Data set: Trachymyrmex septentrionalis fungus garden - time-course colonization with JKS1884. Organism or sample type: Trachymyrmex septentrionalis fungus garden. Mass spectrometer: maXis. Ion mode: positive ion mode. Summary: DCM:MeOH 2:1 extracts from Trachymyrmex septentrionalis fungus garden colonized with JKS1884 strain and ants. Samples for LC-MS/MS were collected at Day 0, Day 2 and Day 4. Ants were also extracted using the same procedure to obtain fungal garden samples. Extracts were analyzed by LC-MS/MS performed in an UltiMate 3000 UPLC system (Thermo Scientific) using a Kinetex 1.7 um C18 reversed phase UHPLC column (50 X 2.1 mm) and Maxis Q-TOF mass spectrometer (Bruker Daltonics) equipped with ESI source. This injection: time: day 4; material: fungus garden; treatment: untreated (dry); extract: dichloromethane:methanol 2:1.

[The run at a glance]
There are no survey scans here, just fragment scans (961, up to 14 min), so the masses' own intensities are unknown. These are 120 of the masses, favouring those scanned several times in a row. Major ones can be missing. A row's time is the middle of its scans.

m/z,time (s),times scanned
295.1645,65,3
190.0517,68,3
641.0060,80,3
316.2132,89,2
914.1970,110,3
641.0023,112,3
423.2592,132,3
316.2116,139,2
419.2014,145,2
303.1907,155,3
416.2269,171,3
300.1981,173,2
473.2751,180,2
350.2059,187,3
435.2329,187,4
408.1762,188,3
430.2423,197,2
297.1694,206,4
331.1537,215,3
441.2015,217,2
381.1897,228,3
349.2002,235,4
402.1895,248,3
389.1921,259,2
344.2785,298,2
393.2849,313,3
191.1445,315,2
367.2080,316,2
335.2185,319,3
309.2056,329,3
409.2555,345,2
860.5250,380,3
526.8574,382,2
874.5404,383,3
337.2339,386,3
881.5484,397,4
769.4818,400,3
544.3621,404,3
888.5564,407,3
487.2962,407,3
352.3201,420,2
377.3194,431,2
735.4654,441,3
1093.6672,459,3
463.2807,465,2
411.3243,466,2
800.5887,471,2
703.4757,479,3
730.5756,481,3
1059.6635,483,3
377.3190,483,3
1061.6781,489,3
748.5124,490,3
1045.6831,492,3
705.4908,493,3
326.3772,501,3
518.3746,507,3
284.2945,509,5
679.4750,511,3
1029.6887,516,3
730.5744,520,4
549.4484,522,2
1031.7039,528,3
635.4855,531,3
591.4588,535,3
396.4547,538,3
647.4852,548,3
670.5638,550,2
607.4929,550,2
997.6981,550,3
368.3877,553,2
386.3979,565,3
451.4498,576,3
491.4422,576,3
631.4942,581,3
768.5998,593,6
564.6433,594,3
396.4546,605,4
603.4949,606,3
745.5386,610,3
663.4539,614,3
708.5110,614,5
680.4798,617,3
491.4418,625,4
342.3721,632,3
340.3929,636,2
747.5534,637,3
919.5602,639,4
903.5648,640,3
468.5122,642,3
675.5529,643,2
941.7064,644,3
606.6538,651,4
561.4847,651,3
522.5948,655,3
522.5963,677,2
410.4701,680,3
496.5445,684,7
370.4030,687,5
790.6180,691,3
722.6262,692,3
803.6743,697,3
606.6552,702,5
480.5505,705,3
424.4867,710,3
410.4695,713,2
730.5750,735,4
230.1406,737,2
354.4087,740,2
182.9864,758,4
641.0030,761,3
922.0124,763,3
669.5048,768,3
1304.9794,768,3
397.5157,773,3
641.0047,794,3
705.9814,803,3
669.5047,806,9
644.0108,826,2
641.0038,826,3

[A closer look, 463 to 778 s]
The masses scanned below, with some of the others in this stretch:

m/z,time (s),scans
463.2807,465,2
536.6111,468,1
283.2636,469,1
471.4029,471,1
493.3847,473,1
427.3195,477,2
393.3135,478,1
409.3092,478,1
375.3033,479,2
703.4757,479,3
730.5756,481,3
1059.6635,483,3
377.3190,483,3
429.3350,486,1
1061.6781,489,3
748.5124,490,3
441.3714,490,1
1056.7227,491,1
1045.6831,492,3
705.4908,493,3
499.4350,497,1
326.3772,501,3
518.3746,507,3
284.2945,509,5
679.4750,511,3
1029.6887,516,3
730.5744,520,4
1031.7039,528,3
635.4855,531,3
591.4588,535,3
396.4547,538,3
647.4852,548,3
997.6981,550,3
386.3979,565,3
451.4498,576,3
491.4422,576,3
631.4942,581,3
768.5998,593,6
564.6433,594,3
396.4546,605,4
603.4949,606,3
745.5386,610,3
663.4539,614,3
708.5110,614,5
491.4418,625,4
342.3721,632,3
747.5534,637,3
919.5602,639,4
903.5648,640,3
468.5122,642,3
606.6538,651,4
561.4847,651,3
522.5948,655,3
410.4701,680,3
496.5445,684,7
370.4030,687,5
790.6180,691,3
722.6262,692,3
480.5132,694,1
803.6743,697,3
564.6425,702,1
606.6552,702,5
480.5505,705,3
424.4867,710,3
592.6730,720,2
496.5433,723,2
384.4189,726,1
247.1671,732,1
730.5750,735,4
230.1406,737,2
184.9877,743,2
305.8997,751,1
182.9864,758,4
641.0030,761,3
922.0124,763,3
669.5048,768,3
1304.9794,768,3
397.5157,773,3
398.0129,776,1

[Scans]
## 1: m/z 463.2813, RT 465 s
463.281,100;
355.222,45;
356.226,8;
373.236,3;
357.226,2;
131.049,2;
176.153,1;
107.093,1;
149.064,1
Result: Best ion formula, uncertain: C28H40NaO4+. This scan alone may not settle the call.

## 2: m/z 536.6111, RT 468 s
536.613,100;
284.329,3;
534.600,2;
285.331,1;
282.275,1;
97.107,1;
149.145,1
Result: Best ion formula, uncertain: C37H78N+. This scan alone may not settle the call.

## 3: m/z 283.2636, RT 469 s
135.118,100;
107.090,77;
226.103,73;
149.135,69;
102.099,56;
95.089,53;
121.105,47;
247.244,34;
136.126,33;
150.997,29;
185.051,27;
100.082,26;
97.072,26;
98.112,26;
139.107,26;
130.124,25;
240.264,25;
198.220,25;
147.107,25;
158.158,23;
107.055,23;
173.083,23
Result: Best ion formula, uncertain: C18H35O2+. Much of the strong signal is not assigned to this ion.

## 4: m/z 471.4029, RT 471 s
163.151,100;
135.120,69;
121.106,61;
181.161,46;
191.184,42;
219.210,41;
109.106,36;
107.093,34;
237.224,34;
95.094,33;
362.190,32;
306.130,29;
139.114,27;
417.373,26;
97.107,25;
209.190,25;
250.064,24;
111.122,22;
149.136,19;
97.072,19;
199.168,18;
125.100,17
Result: Composition C28H55O5+; not identified further. Much of the strong signal is not assigned to this ion.

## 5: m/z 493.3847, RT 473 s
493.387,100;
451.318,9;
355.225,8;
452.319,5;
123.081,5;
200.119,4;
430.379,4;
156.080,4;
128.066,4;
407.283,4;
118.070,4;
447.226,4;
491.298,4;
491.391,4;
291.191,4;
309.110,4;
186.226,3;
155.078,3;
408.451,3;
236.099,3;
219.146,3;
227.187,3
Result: Composition C28H54NaO5+; not identified further. Another ion of the same compound would help confirm this.

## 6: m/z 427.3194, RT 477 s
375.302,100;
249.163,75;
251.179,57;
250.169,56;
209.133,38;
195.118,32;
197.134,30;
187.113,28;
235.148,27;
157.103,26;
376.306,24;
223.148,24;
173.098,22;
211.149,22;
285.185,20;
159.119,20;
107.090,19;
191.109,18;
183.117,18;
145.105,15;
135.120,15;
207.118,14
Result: Composition C28H43O3+; not identified further. This scan alone may not settle the call.

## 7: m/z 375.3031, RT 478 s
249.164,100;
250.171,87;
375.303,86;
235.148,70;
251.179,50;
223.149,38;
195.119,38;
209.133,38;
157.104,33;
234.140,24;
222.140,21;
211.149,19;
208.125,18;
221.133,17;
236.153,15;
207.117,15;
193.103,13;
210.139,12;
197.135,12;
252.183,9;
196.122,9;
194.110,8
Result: Candidate ion formulas, none certain: C28H39+, score 0.76; C20H43N2O2S+, score 0.11. If C28H39+: fragments: 251.179 C19H23+, 249.164 C19H21+, 235.148 C18H19+, 223.149 C17H19+, 221.133 C17H17+, 211.149 C16H19+, 209.133 C16H17+, 207.117 C16H15+, 195.119 C15H15+, 193.103 C15H13+.

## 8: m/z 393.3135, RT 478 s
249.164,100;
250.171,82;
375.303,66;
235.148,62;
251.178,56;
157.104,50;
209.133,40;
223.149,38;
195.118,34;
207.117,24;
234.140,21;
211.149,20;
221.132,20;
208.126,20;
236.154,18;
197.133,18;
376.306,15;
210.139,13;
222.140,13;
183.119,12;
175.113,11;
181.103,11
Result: Best ion formula, uncertain: C28H41O+.
Peak formulas, by exact mass: 175.113: C12H15O+; 181.103: C14H13+; 183.119: C14H15+; 195.118: C15H15+; 197.133: C15H17+; 207.117: C16H15+; 208.126: C16H16+•; 209.133: C16H17+; 211.149: C16H19+; 221.132: C17H17+; 222.140: C17H18+•; 223.149: C17H19+; 234.140: C18H18+•; 235.148: C18H19+; 249.164: C19H21+

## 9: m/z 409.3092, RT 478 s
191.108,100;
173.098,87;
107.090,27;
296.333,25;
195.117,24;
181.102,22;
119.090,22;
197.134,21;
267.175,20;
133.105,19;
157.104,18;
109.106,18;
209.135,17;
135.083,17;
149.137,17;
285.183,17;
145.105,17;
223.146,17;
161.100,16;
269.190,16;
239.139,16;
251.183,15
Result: Best ion formula, uncertain: C28H41O2+. This scan alone may not settle the call.

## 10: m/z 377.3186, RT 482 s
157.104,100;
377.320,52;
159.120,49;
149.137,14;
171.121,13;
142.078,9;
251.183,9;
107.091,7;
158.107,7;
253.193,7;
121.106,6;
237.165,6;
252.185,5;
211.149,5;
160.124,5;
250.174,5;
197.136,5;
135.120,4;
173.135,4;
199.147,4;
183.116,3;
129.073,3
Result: Best ion formula, uncertain: C28H41+. This scan alone may not settle the call. Much of the strong signal is not assigned to this ion.

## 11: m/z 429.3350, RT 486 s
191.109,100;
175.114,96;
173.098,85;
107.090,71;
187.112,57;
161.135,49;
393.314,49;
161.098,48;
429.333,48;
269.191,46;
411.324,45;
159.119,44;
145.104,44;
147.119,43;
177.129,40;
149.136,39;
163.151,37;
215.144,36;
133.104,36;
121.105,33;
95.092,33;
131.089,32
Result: Unassigned.

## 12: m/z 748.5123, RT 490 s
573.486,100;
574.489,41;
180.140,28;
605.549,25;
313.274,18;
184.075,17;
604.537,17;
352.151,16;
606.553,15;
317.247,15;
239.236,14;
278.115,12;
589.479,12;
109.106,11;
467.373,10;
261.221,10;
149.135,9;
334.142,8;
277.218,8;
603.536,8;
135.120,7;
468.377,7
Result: Best ion formula, uncertain: C39H75NO10P+.
Peak formulas, by exact mass: 180.140: C11H18NO+; 184.075: C5H15NO4P+; 277.218: C18H29O2+; 278.115: C15H18O5+•; 313.274: C19H37O3+; 317.247: C21H33O2+; 334.142: C14H25NO6P+; 352.151: C14H27NO7P+; 467.373: C28H51O5+; 589.479: C37H66O3P+

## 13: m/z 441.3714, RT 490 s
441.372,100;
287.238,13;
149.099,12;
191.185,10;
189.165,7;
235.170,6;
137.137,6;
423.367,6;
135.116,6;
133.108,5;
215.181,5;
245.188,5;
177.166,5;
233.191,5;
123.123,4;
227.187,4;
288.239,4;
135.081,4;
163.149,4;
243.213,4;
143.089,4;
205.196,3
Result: Likely formula C30H48O2 ([M+H]+, ion C30H49O2+).

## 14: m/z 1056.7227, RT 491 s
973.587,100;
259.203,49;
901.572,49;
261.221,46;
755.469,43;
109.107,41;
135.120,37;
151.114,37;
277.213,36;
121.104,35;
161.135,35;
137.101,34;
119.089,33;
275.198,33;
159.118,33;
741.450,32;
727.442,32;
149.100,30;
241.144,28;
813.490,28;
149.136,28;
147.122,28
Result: By mass alone: 159.118 C12H15+.

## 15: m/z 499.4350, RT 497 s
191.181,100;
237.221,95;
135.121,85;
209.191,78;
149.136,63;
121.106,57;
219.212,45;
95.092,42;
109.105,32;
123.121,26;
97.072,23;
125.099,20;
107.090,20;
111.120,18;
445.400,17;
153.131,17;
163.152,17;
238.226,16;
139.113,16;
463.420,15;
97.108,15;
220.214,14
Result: By mass alone: 139.113 C9H15O+.

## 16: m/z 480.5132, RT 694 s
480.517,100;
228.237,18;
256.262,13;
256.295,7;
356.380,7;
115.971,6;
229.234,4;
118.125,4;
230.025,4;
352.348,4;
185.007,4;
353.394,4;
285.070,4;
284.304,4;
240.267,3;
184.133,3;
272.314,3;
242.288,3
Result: Best ion formula, uncertain: C32H66NO+. This scan alone may not settle the call.

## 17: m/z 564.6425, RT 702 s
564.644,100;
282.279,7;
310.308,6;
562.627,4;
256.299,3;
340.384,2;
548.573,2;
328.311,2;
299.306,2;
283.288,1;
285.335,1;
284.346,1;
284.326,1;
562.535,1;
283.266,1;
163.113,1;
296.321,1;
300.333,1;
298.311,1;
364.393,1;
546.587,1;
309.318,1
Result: Best ion formula, uncertain: C39H82N+.

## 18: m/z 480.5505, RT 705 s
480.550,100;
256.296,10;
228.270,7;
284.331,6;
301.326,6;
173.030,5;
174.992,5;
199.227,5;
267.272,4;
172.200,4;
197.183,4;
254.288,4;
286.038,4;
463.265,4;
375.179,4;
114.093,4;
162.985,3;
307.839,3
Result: Best ion formula, uncertain: C33H70N+. This scan alone may not settle the call.

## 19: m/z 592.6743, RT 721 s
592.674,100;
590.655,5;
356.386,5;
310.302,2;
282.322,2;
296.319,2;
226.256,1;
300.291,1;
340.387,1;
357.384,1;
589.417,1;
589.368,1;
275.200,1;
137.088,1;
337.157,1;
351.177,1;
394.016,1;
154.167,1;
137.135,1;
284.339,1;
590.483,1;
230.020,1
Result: Composition C41H86N+; not identified further. This scan alone may not settle the call.

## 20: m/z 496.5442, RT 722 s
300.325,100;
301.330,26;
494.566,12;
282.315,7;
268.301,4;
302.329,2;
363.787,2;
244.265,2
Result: Composition C33H70NO+; not identified further. This scan alone may not settle the call.

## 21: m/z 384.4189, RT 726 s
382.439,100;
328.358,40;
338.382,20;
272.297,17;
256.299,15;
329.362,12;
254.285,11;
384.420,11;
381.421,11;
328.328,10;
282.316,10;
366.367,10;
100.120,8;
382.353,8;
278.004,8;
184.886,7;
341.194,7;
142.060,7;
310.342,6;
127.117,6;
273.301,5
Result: Best ion formula, uncertain: C25H54NO+.

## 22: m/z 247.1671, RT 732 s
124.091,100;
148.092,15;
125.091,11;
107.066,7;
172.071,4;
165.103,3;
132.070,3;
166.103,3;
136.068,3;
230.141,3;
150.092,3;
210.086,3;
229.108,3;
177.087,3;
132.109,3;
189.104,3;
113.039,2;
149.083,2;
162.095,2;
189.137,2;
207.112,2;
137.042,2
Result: Best ion formula, uncertain: C12H19N6+. Another ion of the same compound would help confirm this. Much of the strong signal is not assigned to this ion.

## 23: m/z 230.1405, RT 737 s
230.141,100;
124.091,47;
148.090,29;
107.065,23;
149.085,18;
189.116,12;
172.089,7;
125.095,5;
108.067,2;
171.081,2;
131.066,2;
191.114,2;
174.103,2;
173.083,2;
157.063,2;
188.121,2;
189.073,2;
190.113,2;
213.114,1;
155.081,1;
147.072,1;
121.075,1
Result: Composition C12H16N5+; not identified further. This scan alone may not settle the call. Much of the strong signal is not assigned to this ion.

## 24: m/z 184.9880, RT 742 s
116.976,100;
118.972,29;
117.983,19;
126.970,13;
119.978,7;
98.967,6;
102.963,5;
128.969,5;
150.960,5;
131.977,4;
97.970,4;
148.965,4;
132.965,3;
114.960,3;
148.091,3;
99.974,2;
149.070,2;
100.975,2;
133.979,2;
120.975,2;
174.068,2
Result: Reads as inorganic or metal-containing ion.

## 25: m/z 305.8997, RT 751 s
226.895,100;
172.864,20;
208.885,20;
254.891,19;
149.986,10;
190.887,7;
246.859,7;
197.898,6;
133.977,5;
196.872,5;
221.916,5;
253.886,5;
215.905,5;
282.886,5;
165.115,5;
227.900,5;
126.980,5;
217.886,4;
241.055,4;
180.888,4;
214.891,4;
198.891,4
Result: Reads as inorganic or metal-containing ion. This scan alone may not settle the call.

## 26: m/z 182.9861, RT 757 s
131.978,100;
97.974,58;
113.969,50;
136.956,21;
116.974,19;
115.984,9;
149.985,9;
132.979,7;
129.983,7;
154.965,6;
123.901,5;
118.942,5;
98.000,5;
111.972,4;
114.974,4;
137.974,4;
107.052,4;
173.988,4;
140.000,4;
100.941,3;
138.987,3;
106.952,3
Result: Reads as inorganic or metal-containing ion.

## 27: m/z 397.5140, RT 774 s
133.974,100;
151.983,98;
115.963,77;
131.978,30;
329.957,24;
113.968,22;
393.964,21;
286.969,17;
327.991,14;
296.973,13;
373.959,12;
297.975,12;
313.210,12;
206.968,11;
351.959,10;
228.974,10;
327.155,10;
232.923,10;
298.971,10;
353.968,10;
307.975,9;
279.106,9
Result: Reads as inorganic or metal-containing ion. This scan alone may not settle the call.

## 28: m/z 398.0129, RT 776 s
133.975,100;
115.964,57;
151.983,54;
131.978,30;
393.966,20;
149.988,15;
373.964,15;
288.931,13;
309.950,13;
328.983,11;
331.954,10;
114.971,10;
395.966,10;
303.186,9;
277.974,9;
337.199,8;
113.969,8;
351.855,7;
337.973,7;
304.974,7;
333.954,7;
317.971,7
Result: Reads as inorganic or metal-containing ion.

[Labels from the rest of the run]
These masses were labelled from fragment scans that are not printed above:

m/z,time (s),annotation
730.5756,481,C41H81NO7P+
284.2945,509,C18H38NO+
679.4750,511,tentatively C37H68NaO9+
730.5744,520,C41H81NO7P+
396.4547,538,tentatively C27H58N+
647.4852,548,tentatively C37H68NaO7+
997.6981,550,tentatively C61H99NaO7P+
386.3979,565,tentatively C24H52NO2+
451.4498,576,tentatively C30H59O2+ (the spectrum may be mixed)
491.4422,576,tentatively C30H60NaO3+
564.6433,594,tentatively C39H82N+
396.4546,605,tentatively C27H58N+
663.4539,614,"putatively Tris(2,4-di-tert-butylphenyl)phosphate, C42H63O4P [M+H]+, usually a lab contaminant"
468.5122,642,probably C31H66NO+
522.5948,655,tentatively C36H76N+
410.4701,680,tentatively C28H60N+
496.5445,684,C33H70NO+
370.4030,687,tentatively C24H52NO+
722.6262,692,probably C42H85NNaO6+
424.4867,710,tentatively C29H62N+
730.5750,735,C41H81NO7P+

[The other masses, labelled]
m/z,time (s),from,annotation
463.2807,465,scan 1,tentatively C28H40NaO4+
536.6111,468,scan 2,tentatively C37H78N+
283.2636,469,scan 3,tentatively C18H35O2+ (the spectrum may be mixed)
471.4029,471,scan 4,probably C28H55O5+ (the spectrum may be mixed)
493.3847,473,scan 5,probably C28H54NaO5+
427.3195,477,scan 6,probably C28H43O3+
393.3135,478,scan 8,tentatively C28H41O+
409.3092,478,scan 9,tentatively C28H41O2+
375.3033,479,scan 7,unassigned
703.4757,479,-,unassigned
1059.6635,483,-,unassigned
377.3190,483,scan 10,tentatively C28H41+ (the spectrum may be mixed)
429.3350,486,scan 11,unassigned
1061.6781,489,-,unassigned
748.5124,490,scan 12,tentatively C39H75NO10P+
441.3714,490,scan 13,probably C30H48O2 [M+H]+
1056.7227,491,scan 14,unassigned
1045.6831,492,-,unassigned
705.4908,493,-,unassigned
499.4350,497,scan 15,unassigned
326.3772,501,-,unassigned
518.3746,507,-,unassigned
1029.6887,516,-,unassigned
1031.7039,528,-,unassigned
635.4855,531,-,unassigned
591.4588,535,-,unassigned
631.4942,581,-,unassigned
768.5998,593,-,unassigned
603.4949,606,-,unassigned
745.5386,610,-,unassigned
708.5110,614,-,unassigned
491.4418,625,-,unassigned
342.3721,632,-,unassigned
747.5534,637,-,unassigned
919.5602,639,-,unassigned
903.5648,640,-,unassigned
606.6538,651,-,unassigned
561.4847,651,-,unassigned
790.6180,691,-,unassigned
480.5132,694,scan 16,tentatively C32H66NO+
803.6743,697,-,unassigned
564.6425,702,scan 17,tentatively C39H82N+
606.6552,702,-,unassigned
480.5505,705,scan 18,tentatively C33H70N+
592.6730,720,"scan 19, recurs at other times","probably C41H86N+ (perhaps background, or a peak's tail)"
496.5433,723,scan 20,probably C33H70NO+
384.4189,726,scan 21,tentatively C25H54NO+
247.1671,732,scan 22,tentatively C12H19N6+ (the spectrum may be mixed)
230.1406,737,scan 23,probably C12H16N5+ (the spectrum may be mixed)
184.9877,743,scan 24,probably an inorganic or metal-containing ion
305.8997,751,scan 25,probably an inorganic or metal-containing ion
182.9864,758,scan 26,probably an inorganic or metal-containing ion
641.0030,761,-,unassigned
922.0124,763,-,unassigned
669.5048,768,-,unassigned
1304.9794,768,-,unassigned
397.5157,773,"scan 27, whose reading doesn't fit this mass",unassigned
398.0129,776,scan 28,probably an inorganic or metal-containing ion